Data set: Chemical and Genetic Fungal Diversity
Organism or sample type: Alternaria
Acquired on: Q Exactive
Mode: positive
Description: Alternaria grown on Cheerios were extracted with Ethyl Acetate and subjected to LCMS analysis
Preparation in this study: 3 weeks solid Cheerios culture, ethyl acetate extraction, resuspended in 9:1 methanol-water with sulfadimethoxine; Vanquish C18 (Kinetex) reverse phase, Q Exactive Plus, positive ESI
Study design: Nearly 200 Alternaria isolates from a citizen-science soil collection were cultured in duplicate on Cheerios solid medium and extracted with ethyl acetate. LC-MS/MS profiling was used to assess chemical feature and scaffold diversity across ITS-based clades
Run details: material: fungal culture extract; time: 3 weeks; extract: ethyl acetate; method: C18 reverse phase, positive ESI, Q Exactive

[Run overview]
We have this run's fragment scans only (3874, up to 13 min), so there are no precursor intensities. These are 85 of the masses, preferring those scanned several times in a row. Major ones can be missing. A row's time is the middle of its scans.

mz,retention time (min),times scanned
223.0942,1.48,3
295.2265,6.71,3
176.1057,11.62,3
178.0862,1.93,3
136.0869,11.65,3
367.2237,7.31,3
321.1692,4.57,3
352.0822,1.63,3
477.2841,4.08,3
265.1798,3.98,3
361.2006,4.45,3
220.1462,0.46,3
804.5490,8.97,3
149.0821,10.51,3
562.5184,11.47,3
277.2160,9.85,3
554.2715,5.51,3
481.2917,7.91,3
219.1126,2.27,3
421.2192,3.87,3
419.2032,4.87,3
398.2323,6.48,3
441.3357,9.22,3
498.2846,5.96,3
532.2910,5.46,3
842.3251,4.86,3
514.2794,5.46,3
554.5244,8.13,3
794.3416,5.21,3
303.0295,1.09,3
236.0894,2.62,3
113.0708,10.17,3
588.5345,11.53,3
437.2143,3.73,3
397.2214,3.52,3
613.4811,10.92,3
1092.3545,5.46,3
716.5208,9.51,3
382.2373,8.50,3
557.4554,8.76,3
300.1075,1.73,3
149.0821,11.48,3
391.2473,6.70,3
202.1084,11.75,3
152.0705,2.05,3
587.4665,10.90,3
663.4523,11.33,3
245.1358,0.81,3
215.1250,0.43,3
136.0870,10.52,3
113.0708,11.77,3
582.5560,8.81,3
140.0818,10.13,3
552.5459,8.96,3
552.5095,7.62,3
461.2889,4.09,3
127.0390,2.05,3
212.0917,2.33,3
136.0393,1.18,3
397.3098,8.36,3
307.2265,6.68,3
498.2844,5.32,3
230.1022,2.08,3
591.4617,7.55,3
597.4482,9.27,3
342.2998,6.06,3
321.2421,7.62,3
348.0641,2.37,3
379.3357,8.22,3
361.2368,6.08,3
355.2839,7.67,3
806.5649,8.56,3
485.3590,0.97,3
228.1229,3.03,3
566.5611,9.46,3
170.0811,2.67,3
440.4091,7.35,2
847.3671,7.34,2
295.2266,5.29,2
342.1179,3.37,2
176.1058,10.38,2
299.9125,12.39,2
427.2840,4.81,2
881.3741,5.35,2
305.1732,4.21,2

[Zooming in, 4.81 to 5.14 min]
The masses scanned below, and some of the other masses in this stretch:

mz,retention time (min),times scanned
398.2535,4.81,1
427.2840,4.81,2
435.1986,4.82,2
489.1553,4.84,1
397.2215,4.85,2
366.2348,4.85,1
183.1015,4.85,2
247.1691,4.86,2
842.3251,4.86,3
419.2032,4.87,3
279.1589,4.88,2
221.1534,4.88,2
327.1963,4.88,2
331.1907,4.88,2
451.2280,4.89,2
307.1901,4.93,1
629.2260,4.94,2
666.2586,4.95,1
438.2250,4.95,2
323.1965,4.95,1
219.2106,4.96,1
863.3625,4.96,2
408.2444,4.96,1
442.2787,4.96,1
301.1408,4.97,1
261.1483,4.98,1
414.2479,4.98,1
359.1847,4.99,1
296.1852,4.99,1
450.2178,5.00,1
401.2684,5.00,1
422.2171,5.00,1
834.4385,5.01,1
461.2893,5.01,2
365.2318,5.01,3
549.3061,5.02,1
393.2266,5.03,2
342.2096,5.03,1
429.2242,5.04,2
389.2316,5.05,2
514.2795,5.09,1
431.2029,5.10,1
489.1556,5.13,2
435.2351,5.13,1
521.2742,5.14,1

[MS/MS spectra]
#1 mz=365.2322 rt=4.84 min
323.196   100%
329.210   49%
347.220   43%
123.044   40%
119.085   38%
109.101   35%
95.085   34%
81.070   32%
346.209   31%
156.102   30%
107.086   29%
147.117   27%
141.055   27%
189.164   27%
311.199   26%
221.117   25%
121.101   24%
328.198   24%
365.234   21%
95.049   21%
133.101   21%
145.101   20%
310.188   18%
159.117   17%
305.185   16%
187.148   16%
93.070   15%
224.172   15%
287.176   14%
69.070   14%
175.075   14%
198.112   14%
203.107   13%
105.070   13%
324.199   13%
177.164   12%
Likely formula C21H32O5 ([M+H]+, ion C21H33O5+).
Annotated peaks:
69.070 C5H9+
81.070 C6H9+
93.070 C7H9+
95.049 C6H7O+
95.085 C7H11+
105.070 C8H9+
107.086 C8H11+
109.101 C8H13+
119.085 C9H11+
123.044 C7H7O2+
141.055 C7H9O3+
145.101 C11H13+
147.117 C11H15+
159.117 C12H15+
175.075 C11H11O2+
177.164 C13H21+
187.148 C14H19+
189.164 C14H21+
203.107 C13H15O2+
221.117 C13H17O3+
329.210 C21H29O3+ (2 H2O lost)
347.220 C21H31O4+ (H2O lost)
365.234 precursor

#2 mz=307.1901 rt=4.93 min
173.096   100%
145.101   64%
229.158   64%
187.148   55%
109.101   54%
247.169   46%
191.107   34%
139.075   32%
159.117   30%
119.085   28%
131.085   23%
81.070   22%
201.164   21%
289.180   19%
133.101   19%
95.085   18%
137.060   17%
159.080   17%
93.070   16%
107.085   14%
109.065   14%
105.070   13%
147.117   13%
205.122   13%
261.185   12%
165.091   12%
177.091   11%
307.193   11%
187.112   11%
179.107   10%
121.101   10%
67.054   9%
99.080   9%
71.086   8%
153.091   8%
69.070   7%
The ion is C18H27O4+.
Annotated peaks:
67.054 C5H7+
69.070 C5H9+
71.086 C5H11+
81.070 C6H9+
93.070 C7H9+
95.085 C7H11+
99.080 C6H11O+
105.070 C8H9+
107.085 C8H11+
109.065 C7H9O+
109.101 C8H13+
119.085 C9H11+
131.085 C10H11+
137.060 C8H9O2+
139.075 C8H11O2+
145.101 C11H13+
147.117 C11H15+
153.091 C9H13O2+
159.080 C11H11O+
159.117 C12H15+
165.091 C10H13O2+
173.096 C12H13O+
177.091 C11H13O2+
179.107 C11H15O2+
187.112 C13H15O+
187.148 C14H19+
191.107 C12H15O2+
201.164 C15H21+
205.122 C13H17O2+
229.158 C16H21O+ (C2H6O3 lost)
247.169 C16H23O2+ (C2H4O2 lost)
261.185 C17H25O2+ (CH2O2 lost)
289.180 C18H25O3+ (H2O lost)
307.193 precursor

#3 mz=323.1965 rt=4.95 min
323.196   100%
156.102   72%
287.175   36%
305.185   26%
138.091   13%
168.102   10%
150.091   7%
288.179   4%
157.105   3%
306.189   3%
Ion formula probably C17H27N2O4+.
Annotated peaks:
138.091 C8H12NO+
150.091 C9H12NO+
156.102 C8H14NO2+
168.102 C9H14NO2+
287.175 C17H23N2O2+ (2 H2O lost)
305.185 C17H25N2O3+ (H2O lost)
323.196 precursor

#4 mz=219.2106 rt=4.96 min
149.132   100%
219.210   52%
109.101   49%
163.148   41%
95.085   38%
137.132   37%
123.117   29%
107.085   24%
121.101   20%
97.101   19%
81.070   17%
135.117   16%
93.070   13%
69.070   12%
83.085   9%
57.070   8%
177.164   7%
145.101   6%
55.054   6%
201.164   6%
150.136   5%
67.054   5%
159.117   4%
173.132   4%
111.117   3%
The ion is C16H27+.
Annotated peaks:
55.054 C4H7+
57.070 C4H9+
67.054 C5H7+
69.070 C5H9+
81.070 C6H9+
83.085 C6H11+
93.070 C7H9+
95.085 C7H11+
97.101 C7H13+
107.085 C8H11+
109.101 C8H13+
123.117 C9H15+ (C7H12 lost)
135.117 C10H15+ (C6H12 lost)
137.132 C10H17+ (C6H10 lost)
149.132 C11H17+ (C5H10 lost)
163.148 C12H19+ (C4H8 lost)
177.164 C13H21+ (C3H6 lost)
219.210 precursor

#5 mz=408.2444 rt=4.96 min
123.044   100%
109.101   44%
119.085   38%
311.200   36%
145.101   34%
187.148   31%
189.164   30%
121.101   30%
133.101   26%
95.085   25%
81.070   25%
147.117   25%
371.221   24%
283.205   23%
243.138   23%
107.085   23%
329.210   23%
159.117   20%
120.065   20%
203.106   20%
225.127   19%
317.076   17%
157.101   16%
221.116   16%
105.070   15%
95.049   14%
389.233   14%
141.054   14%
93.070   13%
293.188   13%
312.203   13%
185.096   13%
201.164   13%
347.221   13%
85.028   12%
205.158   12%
Small ions: 159.117 C12H15+, 157.101 C12H13+, 147.117 C11H15+, 145.101 C11H13+, 141.054 C7H9O3+, 123.044 C7H7O2+, 120.065 C4H10NO3+, 119.085 C9H11+, 109.101 C8H13+, 107.085 C8H11+, 105.070 C8H9+, 95.085 C7H11+, 95.049 C6H7O+, 93.070 C7H9+, 85.028 C4H5O2+, 81.070 C6H9+.

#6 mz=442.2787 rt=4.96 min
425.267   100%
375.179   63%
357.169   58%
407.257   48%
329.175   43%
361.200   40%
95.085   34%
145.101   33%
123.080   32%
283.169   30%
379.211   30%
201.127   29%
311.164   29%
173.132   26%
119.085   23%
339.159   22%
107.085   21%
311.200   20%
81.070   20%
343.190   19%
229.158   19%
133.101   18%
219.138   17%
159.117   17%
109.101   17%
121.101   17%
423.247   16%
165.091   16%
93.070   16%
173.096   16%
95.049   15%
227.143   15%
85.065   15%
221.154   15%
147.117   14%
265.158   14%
Small ions: 173.132 C13H17+, 159.117 C12H15+, 147.117 C11H15+, 145.101 C11H13+, 123.080 C8H11O+, 119.085 C9H11+, 109.101 C8H13+, 107.085 C8H11+, 95.085 C7H11+, 95.049 C6H7O+, 93.070 C7H9+, 85.065 C5H9O+, 81.070 C6H9+.

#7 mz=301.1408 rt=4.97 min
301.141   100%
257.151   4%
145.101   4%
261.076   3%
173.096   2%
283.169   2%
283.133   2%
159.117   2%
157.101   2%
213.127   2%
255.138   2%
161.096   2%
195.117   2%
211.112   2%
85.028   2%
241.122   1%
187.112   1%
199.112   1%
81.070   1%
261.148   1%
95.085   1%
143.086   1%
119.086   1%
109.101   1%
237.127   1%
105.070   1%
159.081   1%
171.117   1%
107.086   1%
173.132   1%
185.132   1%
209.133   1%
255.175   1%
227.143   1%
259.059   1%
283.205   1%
Ion formula probably C16H22NaO4+.
Annotated peaks:
81.070 C6H9+
85.028 C4H5O2+
95.085 C7H11+
105.070 C8H9+
107.086 C8H11+
109.101 C8H13+
119.086 C9H11+
143.086 C11H11+
145.101 C11H13+
157.101 C12H13+
159.081 C11H11O+
159.117 C12H15+
161.096 C11H13O+
171.117 C13H15+
173.096 C12H13O+
173.132 C13H17+
185.132 C14H17+
187.112 C13H15O+
195.117 C15H15+
199.112 C14H15O+
209.133 C16H17+
211.112 C15H15O+
213.127 C15H17O+
227.143 C16H19O+
241.122 C16H17O2+
257.151 C15H22NaO2+ (CO2 lost)
261.148 C16H21O3+ (HNaO lost)
301.141 precursor

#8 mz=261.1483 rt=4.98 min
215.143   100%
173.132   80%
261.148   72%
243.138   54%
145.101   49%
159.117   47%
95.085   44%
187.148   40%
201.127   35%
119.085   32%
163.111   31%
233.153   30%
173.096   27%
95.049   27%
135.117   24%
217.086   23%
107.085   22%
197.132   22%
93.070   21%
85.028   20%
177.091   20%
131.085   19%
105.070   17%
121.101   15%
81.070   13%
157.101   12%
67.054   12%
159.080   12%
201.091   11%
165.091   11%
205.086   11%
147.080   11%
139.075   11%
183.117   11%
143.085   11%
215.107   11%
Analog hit: Terrecyclic Acid | C=C1C(=O)CC2C3CCC(C(=O)O)C12CC3(C)C | [M+H]+ | delta +12.0000 | +C. That gives C16H20O3 ([M+H]+). The scaffold is a hypothesis.
Annotated peaks:
93.070 C7H9+
95.085 C7H11+
105.070 C8H9+
107.085 C8H11+
119.085 C9H11+
131.085 C10H11+
135.117 C10H15+
143.085 C11H11+
145.101 C11H13+
147.080 C10H11O+
157.101 C12H13+
159.080 C11H11O+
159.117 C12H15+
165.091 C10H13O2+ (C6H8O lost)
173.096 C12H13O+ (C4H8O2 lost)
173.132 C13H17+ (C3H4O3 lost)
177.091 C11H13O2+ (C5H8O lost)
183.117 C14H15+ (C2H6O3 lost)
187.148 C14H19+ (C2H2O3 lost)
197.132 C15H17+ (CH2O2 + H2O lost)
201.127 C14H17O+ (C2H4O2 lost)
205.086 C12H13O3+ (C4H8 lost)
215.143 C15H19O+ (CH2O2 lost)
233.153 C15H21O2+ (CO lost)
243.138 C16H19O2+ (H2O lost)
261.148 precursor

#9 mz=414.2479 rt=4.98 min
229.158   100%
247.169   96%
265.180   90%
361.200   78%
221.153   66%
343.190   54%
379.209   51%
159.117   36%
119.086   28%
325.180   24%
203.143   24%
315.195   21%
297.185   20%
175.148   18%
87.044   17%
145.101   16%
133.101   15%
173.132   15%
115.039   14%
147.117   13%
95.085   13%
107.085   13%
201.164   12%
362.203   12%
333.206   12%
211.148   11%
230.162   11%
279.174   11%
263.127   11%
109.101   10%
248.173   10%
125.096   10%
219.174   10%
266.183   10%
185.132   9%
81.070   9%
Likely formula C21H32O7 ([M+NH4]+, ion C21H36NO7+).
Annotated peaks:
81.070 C6H9+
87.044 C4H7O2+
95.085 C7H11+
107.085 C8H11+
109.101 C8H13+
115.039 C5H7O3+
119.086 C9H11+
125.096 C8H13O+
145.101 C11H13+
147.117 C11H15+
159.117 C12H15+
173.132 C13H17+
175.148 C13H19+
185.132 C14H17+
201.164 C15H21+
203.143 C14H19O+
211.148 C16H19+
219.174 C15H23O+
221.153 C14H21O2+
247.169 C16H23O2+
265.180 C16H25O3+
279.174 C20H23O+
297.185 C20H25O2+
315.195 C20H27O3+
325.180 C21H25O3+
333.206 C20H29O4+
343.190 C21H27O4+
361.200 C21H29O5+ (2 H2O + NH3 lost)

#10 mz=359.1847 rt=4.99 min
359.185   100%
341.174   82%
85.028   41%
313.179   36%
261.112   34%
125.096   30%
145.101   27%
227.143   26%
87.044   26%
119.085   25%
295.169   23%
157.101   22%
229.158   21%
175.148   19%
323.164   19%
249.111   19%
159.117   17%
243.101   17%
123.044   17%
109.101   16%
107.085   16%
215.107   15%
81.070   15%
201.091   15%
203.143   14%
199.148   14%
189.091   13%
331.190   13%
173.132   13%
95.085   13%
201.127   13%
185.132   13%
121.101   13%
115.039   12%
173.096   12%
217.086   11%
The ion is C21H27O5+.
Annotated peaks:
81.070 C6H9+
85.028 C4H5O2+
87.044 C4H7O2+
95.085 C7H11+
107.085 C8H11+
109.101 C8H13+
115.039 C5H7O3+
119.085 C9H11+
123.044 C7H7O2+
125.096 C8H13O+
145.101 C11H13+
157.101 C12H13+
159.117 C12H15+
173.096 C12H13O+
173.132 C13H17+
175.148 C13H19+
185.132 C14H17+
189.091 C12H13O2+
199.148 C15H19+
201.091 C13H13O2+
201.127 C14H17O+
203.143 C14H19O+
215.107 C14H15O2+
217.086 C13H13O3+
227.143 C16H19O+
229.158 C16H21O+
243.101 C15H15O3+
261.112 C15H17O4+ (C6H10O lost)
295.169 C20H23O2+ (CH2O2 + H2O lost)
313.179 C20H25O3+ (CH2O2 lost)
323.164 C21H23O3+ (2 H2O lost)
331.190 C20H27O4+ (CO lost)
341.174 C21H25O4+ (H2O lost)
359.185 precursor

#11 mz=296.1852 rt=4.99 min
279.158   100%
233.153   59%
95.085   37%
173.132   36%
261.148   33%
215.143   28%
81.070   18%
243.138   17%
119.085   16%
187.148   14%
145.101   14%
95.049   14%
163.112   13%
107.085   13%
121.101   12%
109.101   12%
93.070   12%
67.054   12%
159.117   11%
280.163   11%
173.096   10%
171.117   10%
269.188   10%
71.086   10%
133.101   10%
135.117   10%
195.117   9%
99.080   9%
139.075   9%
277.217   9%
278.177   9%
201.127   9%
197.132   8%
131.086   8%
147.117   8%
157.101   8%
Likely formula C16H22O4 ([M+NH4]+, ion C16H26NO4+).
Annotated peaks:
67.054 C5H7+
71.086 C5H11+
81.070 C6H9+
93.070 C7H9+
95.049 C6H7O+
95.085 C7H11+
99.080 C6H11O+
107.085 C8H11+
109.101 C8H13+
119.085 C9H11+
131.086 C10H11+
135.117 C10H15+
139.075 C8H11O2+
145.101 C11H13+
147.117 C11H15+
157.101 C12H13+
159.117 C12H15+
163.112 C11H15O+
171.117 C13H15+
173.132 C13H17+
187.148 C14H19+
195.117 C15H15+
197.132 C15H17+
201.127 C14H17O+
215.143 C15H19O+
233.153 C15H21O2+ (CH5NO2 lost)
243.138 C16H19O2+ (2 H2O + NH3 lost)
261.148 C16H21O3+ (H2O + NH3 lost)
279.158 C16H23O4+ (NH3 lost)

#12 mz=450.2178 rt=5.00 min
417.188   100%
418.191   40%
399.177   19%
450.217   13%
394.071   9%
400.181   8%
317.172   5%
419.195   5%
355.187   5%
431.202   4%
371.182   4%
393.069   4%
Likely formula C22H34O8 ([M+Na]+, ion C22H34NaO8+). What was isolated is the M+1 isotope of that ion.

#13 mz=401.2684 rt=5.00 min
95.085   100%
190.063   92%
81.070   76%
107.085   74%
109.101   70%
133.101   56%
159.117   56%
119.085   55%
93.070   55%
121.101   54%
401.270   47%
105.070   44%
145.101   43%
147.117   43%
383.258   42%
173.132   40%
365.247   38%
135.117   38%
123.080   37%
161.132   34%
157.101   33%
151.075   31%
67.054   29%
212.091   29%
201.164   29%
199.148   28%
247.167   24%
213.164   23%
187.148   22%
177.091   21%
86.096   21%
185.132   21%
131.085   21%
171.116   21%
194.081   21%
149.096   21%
Losses from the precursor: H2O to 383.258, 2 H2O to 365.247. Small ions: 173.132 C13H17+, 171.116 C13H15+, 161.132 C12H17+, 159.117 C12H15+, 157.101 C12H13+, 151.075 C9H11O2+, 149.096 C10H13O+, 147.117 C11H15+, 145.101 C11H13+, 135.117 C10H15+, 131.085 C10H11+, 123.080 C8H11O+, 119.085 C9H11+, 109.101 C8H13+, 107.085 C8H11+, 105.070 C8H9+, 95.085 C7H11+, 93.070 C7H9+, 86.096 C5H12N+, 81.070 C6H9+, 67.054 C5H7+.

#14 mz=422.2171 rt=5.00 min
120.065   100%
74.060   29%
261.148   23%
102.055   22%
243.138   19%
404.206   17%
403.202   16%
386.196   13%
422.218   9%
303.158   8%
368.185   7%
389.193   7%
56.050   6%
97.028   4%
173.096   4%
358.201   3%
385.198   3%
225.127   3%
Likely formula C22H31NO7 ([M+H]+, ion C22H32NO7+). Class: Carboxylic acids and derivatives.
Annotated peaks:
56.050 C3H6N+
74.060 C3H8NO+
102.055 C4H8NO2+
120.065 C4H10NO3+
243.138 C16H19O2+
261.148 C16H21O3+
303.158 C18H23O4+
368.185 C22H26NO4+ (3 H2O lost)
386.196 C22H28NO5+ (2 H2O lost)
404.206 C22H30NO6+ (H2O lost)
422.218 precursor

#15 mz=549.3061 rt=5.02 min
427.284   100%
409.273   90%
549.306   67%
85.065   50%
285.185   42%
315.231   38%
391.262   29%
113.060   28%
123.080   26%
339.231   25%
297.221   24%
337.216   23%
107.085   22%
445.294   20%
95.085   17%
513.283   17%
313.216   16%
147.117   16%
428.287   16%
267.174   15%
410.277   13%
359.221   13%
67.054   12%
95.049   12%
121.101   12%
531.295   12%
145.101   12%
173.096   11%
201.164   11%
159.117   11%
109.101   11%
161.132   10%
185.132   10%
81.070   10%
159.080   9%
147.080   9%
Likely formula C30H44O9 ([M+H]+, ion C30H45O9+).
Annotated peaks:
67.054 C5H7+
81.070 C6H9+
85.065 C5H9O+
95.049 C6H7O+
95.085 C7H11+
107.085 C8H11+
109.101 C8H13+
113.060 C6H9O2+
123.080 C8H11O+
145.101 C11H13+
147.080 C10H11O+
147.117 C11H15+
159.080 C11H11O+
159.117 C12H15+
161.132 C12H17+
173.096 C12H13O+
185.132 C14H17+
201.164 C15H21+
267.174 C19H23O+
285.185 C19H25O2+
297.221 C21H29O+
313.216 C21H29O2+
315.231 C21H31O2+
337.216 C23H29O2+
339.231 C23H31O2+
359.221 C22H31O4+
391.262 C27H35O2+
409.273 C27H37O3+
427.284 C27H39O4+
445.294 C27H41O5+
513.283 C30H41O7+ (2 H2O lost)
531.295 C30H43O8+ (H2O lost)
549.306 precursor

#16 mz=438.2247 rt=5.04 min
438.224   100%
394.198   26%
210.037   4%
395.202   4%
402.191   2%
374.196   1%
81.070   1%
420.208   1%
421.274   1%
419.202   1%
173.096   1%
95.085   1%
Likely formula C24H33NO5 ([M+Na]+, ion C24H33NNaO5+).
Annotated peaks:
210.037 C7H9NNaO5+
374.196 C21H28NO5+ (C3H5Na lost)
394.198 C22H29NNaO4+ (C2H4O lost)
438.224 precursor

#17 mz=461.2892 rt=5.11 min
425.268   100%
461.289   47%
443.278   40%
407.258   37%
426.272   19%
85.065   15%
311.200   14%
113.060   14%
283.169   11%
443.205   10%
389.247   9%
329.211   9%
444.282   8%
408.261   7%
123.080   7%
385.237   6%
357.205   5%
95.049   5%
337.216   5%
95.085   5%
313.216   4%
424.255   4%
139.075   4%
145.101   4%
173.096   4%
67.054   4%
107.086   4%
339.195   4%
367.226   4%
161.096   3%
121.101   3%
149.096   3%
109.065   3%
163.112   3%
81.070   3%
The ion is C27H41O6+. Class: Steroids and steroid derivatives.
Annotated peaks:
85.065 C5H9O+
95.049 C6H7O+
95.085 C7H11+
113.060 C6H9O2+
123.080 C8H11O+
139.075 C8H11O2+
145.101 C11H13+
283.169 C19H23O2+
311.200 C21H27O2+
313.216 C21H29O2+
329.211 C21H29O3+
357.205 C22H29O4+
385.237 C24H33O4+ (C3H8O2 lost)
389.247 C27H33O2+
407.258 C27H35O3+ (3 H2O lost)
425.268 C27H37O4+ (2 H2O lost)
443.278 C27H39O5+ (H2O lost)
461.289 precursor

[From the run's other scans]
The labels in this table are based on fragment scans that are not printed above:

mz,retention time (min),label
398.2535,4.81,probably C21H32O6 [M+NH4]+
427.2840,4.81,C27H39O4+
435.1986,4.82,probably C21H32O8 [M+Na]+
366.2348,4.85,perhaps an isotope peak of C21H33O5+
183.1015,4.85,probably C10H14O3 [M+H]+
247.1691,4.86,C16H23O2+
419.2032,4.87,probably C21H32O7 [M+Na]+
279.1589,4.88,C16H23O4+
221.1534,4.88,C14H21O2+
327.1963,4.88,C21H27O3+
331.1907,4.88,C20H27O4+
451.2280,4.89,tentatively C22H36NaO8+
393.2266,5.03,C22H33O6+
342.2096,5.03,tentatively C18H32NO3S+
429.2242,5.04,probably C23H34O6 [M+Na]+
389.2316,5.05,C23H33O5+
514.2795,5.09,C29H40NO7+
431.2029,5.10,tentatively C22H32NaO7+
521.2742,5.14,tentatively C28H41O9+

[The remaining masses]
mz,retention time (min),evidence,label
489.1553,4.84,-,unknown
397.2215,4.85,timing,probably [M+H]+ of the molecule that gives 419.2032 (C21H32O7)
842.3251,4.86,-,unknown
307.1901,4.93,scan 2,C18H27O4+
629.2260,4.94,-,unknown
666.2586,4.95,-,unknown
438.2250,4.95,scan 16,probably C24H33NO5 [M+Na]+
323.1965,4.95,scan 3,tentatively C17H27N2O4+
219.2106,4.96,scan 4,C16H27+
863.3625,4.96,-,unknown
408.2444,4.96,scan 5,unknown
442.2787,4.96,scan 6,unknown
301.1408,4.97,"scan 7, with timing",probably [M+Na]+ of the molecule that gives 296.1852 (C16H22O4)
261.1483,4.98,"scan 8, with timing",probably [M+H-H2O]+ of the molecule that gives 296.1852 (C16H22O4)
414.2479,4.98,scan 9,probably C21H32O7 [M+NH4]+
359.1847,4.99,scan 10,C21H27O5+
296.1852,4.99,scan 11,probably C16H22O4 [M+NH4]+
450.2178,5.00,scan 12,perhaps an isotope peak of C22H34NaO8+
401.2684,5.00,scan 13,unknown
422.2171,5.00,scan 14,probably C22H31NO7 [M+H]+
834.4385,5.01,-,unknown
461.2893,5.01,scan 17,C27H41O6+
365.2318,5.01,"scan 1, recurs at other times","probably C21H32O5 [M+H]+ (perhaps background, or a peak's tail)"
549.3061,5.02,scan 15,probably C30H44O9 [M+H]+
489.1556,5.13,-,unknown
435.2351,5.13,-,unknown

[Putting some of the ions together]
- At 4.87 min, 2 masses probably come from one molecule, C21H32O7: 419.2032 [M+Na]+ and 397.2215 [M+H]+.
- At 4.99 min, 3 masses probably come from one molecule, C16H22O4: 296.1852 [M+NH4]+, 301.1408 [M+Na]+ and 261.1483 [M+H-H2O]+.